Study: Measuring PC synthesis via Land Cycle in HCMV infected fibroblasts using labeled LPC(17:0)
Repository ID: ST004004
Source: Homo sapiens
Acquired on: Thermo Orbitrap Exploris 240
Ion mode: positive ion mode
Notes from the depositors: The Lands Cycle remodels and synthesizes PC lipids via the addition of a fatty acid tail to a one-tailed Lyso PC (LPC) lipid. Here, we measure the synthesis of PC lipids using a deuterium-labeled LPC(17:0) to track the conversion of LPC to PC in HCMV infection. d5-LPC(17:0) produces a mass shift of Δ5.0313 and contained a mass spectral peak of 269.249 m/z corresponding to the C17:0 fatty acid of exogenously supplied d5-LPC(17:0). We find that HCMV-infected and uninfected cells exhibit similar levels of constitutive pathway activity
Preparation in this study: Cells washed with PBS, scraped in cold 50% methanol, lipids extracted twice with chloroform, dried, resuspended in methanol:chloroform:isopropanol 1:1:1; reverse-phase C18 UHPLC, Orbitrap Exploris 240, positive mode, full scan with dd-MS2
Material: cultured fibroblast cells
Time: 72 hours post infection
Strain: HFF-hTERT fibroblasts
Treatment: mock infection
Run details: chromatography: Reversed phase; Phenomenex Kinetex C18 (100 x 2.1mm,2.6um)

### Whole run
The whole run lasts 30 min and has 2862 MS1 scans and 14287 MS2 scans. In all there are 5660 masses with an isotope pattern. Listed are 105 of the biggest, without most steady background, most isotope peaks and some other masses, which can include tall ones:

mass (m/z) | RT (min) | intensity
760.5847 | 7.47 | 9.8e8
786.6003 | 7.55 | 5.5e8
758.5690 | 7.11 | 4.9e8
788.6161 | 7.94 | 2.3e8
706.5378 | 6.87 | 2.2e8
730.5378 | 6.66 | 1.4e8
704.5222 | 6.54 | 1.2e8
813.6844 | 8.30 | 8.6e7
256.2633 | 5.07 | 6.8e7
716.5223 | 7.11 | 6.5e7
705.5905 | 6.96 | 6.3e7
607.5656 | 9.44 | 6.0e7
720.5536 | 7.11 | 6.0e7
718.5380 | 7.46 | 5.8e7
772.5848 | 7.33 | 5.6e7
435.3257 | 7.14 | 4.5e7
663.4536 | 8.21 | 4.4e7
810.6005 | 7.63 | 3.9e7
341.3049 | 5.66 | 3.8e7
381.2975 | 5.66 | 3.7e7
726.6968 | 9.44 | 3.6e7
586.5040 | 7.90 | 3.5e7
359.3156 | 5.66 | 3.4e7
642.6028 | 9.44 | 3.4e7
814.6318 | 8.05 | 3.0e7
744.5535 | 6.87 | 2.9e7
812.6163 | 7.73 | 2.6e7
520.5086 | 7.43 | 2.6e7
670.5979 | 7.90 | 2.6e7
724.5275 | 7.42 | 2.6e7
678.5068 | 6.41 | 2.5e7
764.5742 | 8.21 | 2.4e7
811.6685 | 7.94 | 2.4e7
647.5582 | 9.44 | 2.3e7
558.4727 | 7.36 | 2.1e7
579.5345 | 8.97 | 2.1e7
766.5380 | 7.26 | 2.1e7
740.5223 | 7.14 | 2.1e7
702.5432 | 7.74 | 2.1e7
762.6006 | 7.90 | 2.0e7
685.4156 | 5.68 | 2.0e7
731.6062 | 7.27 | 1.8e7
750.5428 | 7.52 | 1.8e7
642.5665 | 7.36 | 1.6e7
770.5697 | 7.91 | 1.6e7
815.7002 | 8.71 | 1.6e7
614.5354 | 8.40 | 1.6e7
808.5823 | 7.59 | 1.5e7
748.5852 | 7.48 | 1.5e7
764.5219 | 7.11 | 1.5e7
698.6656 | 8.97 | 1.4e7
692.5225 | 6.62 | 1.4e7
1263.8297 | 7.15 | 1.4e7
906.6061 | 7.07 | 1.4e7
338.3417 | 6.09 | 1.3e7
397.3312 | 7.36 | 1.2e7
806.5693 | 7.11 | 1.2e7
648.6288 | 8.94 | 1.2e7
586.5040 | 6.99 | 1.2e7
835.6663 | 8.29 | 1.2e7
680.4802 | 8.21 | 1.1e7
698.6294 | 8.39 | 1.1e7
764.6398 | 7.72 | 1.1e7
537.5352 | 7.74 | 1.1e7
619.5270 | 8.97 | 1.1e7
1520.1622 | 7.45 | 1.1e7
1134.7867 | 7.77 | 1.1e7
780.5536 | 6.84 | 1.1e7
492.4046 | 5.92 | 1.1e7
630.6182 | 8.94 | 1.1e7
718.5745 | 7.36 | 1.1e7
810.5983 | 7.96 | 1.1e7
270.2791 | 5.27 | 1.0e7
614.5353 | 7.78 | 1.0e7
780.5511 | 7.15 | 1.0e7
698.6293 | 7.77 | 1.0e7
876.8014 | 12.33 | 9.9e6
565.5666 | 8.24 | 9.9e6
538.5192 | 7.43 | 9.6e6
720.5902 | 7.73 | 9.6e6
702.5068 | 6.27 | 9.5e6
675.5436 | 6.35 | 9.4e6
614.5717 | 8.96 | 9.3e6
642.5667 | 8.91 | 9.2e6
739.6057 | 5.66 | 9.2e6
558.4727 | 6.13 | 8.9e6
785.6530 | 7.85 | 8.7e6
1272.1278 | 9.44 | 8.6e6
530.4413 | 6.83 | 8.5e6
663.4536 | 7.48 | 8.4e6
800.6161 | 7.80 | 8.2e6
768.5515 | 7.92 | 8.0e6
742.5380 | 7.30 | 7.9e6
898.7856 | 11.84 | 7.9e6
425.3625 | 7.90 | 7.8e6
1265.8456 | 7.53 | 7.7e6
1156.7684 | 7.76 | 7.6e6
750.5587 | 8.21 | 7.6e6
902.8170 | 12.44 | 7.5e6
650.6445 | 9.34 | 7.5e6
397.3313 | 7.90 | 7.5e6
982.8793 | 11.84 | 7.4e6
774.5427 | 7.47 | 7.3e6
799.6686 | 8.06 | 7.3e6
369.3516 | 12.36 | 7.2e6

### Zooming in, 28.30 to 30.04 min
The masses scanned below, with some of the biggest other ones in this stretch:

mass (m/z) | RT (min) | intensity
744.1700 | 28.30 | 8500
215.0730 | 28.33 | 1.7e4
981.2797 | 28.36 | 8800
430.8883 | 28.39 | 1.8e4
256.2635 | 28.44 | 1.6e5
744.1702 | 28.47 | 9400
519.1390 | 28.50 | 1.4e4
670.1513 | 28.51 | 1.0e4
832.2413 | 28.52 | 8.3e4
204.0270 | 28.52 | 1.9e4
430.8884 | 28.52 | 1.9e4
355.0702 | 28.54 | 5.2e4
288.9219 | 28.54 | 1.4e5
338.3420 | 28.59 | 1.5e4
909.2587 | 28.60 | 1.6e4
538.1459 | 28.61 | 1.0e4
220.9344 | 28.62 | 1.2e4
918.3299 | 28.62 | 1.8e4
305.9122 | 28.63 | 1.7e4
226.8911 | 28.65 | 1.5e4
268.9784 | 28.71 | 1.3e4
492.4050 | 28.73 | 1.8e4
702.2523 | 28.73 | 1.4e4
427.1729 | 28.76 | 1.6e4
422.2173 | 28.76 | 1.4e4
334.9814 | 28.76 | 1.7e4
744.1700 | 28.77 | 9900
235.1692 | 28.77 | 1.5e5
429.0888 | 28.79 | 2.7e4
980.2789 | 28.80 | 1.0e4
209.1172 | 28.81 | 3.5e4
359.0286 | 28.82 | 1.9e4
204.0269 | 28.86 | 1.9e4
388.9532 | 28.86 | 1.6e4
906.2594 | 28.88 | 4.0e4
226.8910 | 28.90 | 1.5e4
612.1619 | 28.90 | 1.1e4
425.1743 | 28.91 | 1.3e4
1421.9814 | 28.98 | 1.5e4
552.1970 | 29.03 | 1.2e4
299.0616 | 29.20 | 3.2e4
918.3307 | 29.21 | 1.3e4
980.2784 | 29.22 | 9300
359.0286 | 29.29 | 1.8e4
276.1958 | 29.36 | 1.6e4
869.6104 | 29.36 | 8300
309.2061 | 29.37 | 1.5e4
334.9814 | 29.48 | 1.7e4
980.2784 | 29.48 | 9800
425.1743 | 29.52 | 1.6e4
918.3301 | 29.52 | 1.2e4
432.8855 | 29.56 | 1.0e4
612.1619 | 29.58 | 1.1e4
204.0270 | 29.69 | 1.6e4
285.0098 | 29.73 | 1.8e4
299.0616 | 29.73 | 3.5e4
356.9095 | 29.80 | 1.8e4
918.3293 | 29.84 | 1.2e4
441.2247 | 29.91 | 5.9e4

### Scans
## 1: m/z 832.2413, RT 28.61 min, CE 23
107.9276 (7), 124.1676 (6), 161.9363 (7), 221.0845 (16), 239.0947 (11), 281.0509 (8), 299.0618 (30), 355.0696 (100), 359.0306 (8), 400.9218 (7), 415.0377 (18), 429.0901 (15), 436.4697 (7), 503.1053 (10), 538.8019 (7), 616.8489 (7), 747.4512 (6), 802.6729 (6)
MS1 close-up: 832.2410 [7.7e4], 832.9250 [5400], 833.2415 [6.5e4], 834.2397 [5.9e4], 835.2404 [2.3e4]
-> Likely siloxane background ion. Confidence 0.95.

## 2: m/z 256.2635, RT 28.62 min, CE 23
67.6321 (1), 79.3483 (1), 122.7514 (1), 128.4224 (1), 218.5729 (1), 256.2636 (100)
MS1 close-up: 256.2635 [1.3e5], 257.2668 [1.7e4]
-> Ion formula probably C16H34NO+. A better scan would help confirm this.

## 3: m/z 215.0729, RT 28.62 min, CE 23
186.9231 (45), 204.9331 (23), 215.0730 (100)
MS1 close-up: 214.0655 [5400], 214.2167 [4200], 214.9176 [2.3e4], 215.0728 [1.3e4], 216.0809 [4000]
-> Likely inorganic or metal-containing ion. A better scan would help confirm this. Confidence 0.78. The spectrum may be mixed.

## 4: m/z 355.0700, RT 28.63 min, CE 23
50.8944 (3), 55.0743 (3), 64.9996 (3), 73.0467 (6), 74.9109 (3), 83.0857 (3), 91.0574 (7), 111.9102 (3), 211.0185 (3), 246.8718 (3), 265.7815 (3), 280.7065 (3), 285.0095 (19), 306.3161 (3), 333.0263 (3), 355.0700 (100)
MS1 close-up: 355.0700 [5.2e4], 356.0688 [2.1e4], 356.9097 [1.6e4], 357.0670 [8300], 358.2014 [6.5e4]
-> Likely siloxane background ion. A better scan would help confirm this. Confidence 0.93.

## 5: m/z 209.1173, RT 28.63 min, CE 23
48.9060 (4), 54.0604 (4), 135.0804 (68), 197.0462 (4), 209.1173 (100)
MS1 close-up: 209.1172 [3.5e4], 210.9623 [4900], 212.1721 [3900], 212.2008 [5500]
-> C12H17O3+; most likely C12H16O3 as [M+H]+. No structure assigned. Confidence 0.73.
Assigned peaks: m/z 135.0804 C9H11O+ (loss of C3H6O2); m/z 209.1173 precursor

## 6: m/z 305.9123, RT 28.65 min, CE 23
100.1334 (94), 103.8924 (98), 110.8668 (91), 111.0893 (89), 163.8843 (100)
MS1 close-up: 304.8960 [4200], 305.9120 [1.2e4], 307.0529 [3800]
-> Likely inorganic or metal-containing ion. Confidence 0.65.

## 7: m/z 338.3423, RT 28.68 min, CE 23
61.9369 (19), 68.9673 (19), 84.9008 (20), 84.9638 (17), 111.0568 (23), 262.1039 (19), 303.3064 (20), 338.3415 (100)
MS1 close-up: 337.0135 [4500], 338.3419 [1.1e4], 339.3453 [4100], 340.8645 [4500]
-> Ion formula C22H44NO+; adduct and structure open. A better scan would help confirm this.

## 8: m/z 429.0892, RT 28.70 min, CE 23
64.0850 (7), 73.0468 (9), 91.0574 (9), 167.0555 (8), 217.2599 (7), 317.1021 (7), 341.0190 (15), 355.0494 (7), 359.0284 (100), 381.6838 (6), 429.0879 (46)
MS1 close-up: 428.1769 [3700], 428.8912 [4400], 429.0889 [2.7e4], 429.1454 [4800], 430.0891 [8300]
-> Likely siloxane background ion. Confidence 0.95.

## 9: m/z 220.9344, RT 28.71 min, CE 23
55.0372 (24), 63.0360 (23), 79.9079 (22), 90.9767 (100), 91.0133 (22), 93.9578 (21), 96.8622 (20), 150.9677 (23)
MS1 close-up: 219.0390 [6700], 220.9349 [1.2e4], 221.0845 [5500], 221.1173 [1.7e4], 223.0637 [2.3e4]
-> Likely inorganic or metal-containing ion. Confidence 0.65. The spectrum may be mixed.

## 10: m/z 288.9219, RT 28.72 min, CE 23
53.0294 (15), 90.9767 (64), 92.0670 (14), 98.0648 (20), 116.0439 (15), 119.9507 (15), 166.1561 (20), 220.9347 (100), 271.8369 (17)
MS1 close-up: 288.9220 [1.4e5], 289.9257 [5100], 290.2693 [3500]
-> Likely inorganic or metal-containing ion. A better scan would help confirm this. Confidence 0.78.

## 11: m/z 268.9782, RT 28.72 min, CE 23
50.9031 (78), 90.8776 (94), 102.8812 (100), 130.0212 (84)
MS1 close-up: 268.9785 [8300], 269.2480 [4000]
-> Likely inorganic or metal-containing ion. Confidence 0.65.

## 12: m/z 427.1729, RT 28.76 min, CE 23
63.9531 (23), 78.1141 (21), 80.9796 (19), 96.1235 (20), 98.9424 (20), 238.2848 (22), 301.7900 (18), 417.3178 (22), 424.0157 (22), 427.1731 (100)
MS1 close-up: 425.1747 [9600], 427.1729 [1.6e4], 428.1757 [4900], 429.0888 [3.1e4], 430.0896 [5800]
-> Ion formula probably C22H28NaO7+. This ion alone may not settle the call. Some main peaks are unassigned, so the spectrum may be mixed.

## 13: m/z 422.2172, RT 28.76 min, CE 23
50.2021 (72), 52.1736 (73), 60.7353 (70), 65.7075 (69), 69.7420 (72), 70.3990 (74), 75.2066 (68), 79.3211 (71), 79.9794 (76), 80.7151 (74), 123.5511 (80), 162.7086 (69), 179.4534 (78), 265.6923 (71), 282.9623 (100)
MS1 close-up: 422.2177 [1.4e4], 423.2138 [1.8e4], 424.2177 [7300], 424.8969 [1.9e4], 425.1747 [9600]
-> Ion formula probably C22H32NO7+. A better scan would help confirm this. Some main peaks are unassigned, so the spectrum may be mixed.

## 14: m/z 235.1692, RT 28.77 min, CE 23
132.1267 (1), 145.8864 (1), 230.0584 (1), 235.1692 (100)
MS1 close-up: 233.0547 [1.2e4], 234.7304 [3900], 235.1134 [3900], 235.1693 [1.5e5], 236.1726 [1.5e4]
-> Ion formula probably C15H23O2+.

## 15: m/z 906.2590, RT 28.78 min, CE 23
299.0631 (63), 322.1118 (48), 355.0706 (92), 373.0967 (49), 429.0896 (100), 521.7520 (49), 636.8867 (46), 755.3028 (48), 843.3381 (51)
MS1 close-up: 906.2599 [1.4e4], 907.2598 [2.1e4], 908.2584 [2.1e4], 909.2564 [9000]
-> Likely siloxane background ion. A better scan would help confirm this. Confidence 0.93.

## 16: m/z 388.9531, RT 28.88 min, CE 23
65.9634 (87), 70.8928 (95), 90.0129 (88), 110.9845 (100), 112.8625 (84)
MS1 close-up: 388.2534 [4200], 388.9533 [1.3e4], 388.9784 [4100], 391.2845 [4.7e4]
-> Likely inorganic or metal-containing ion. Confidence 0.65.

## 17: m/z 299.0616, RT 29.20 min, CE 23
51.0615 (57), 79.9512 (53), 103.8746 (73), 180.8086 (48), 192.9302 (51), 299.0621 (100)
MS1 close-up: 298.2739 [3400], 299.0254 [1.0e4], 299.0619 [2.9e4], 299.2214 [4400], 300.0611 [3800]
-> Likely inorganic or metal-containing ion. Confidence 0.65.

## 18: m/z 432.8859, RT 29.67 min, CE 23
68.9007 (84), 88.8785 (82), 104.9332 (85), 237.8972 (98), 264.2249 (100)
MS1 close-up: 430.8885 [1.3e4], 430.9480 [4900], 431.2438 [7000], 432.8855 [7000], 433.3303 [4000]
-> Likely inorganic or metal-containing ion. Confidence 0.65.

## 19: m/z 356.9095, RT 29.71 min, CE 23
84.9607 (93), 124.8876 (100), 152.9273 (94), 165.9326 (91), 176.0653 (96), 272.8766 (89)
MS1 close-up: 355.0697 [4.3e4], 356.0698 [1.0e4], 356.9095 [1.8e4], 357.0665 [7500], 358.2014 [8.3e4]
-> Likely inorganic or metal-containing ion. Confidence 0.65.

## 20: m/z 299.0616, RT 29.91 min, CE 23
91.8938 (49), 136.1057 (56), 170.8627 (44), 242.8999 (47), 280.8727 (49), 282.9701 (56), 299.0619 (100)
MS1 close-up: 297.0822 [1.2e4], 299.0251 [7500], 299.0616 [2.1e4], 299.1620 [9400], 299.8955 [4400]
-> Likely inorganic or metal-containing ion. Confidence 0.65.

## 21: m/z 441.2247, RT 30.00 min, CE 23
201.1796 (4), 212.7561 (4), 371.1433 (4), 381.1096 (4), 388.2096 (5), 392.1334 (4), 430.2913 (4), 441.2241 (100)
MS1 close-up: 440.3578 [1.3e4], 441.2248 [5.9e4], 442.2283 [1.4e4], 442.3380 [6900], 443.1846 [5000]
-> Ion formula probably C24H34NaO6+. This ion alone may not settle the call.

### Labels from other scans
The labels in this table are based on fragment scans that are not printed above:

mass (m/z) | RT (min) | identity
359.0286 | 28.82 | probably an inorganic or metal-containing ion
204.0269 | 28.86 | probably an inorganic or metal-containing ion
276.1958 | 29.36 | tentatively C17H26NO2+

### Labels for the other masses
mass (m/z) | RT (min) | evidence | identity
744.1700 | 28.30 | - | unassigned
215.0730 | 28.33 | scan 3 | probably an inorganic or metal-containing ion
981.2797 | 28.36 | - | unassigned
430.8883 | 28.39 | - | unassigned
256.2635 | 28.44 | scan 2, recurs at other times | tentatively C16H34NO+ (perhaps background, or a peak's tail)
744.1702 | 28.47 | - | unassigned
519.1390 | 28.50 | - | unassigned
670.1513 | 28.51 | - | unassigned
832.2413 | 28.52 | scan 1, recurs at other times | probably a siloxane background ion (perhaps background, or a peak's tail)
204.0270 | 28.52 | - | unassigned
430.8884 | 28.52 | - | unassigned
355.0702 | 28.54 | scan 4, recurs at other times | probably a siloxane background ion (perhaps background, or a peak's tail)
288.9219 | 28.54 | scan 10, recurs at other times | probably an inorganic or metal-containing ion (perhaps background, or a peak's tail)
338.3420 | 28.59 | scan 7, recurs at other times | probably C22H44NO+ (perhaps background, or a peak's tail)
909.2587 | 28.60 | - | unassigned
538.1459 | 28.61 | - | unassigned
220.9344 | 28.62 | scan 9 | probably an inorganic or metal-containing ion
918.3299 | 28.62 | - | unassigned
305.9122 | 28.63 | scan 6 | probably an inorganic or metal-containing ion
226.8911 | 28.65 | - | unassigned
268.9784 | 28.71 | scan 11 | probably an inorganic or metal-containing ion
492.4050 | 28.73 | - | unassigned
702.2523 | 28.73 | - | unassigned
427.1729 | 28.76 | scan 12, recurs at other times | tentatively C22H28NaO7+ (the spectrum may be mixed) (perhaps background, or a peak's tail)
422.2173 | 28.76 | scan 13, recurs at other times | tentatively C22H32NO7+ (the spectrum may be mixed) (perhaps background, or a peak's tail)
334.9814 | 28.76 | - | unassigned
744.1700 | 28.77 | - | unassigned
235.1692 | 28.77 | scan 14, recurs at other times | tentatively C15H23O2+ (perhaps background, or a peak's tail)
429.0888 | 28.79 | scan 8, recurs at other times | probably a siloxane background ion (perhaps background, or a peak's tail)
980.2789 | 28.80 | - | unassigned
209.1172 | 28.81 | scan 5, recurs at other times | probably C12H16O3 [M+H]+ (perhaps background, or a peak's tail)
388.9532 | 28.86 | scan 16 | probably an inorganic or metal-containing ion
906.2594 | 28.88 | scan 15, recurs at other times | probably a siloxane background ion (perhaps background, or a peak's tail)
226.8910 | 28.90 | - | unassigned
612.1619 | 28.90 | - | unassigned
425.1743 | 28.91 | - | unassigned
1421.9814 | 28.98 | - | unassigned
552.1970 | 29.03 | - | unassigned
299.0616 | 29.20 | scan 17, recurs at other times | probably an inorganic or metal-containing ion (perhaps background, or a peak's tail)
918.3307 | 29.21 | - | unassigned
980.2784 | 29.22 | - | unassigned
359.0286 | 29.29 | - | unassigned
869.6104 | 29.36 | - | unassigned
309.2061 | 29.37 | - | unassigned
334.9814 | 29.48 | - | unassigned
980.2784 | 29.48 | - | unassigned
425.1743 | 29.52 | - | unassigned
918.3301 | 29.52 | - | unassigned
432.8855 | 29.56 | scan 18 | probably an inorganic or metal-containing ion
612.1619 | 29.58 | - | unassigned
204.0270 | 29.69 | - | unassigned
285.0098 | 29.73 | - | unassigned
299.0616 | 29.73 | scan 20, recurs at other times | probably an inorganic or metal-containing ion (perhaps background, or a peak's tail)
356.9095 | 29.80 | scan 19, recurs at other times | probably an inorganic or metal-containing ion (perhaps background, or a peak's tail)
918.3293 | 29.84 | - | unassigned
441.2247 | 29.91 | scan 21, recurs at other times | tentatively C24H34NaO6+ (perhaps background, or a peak's tail)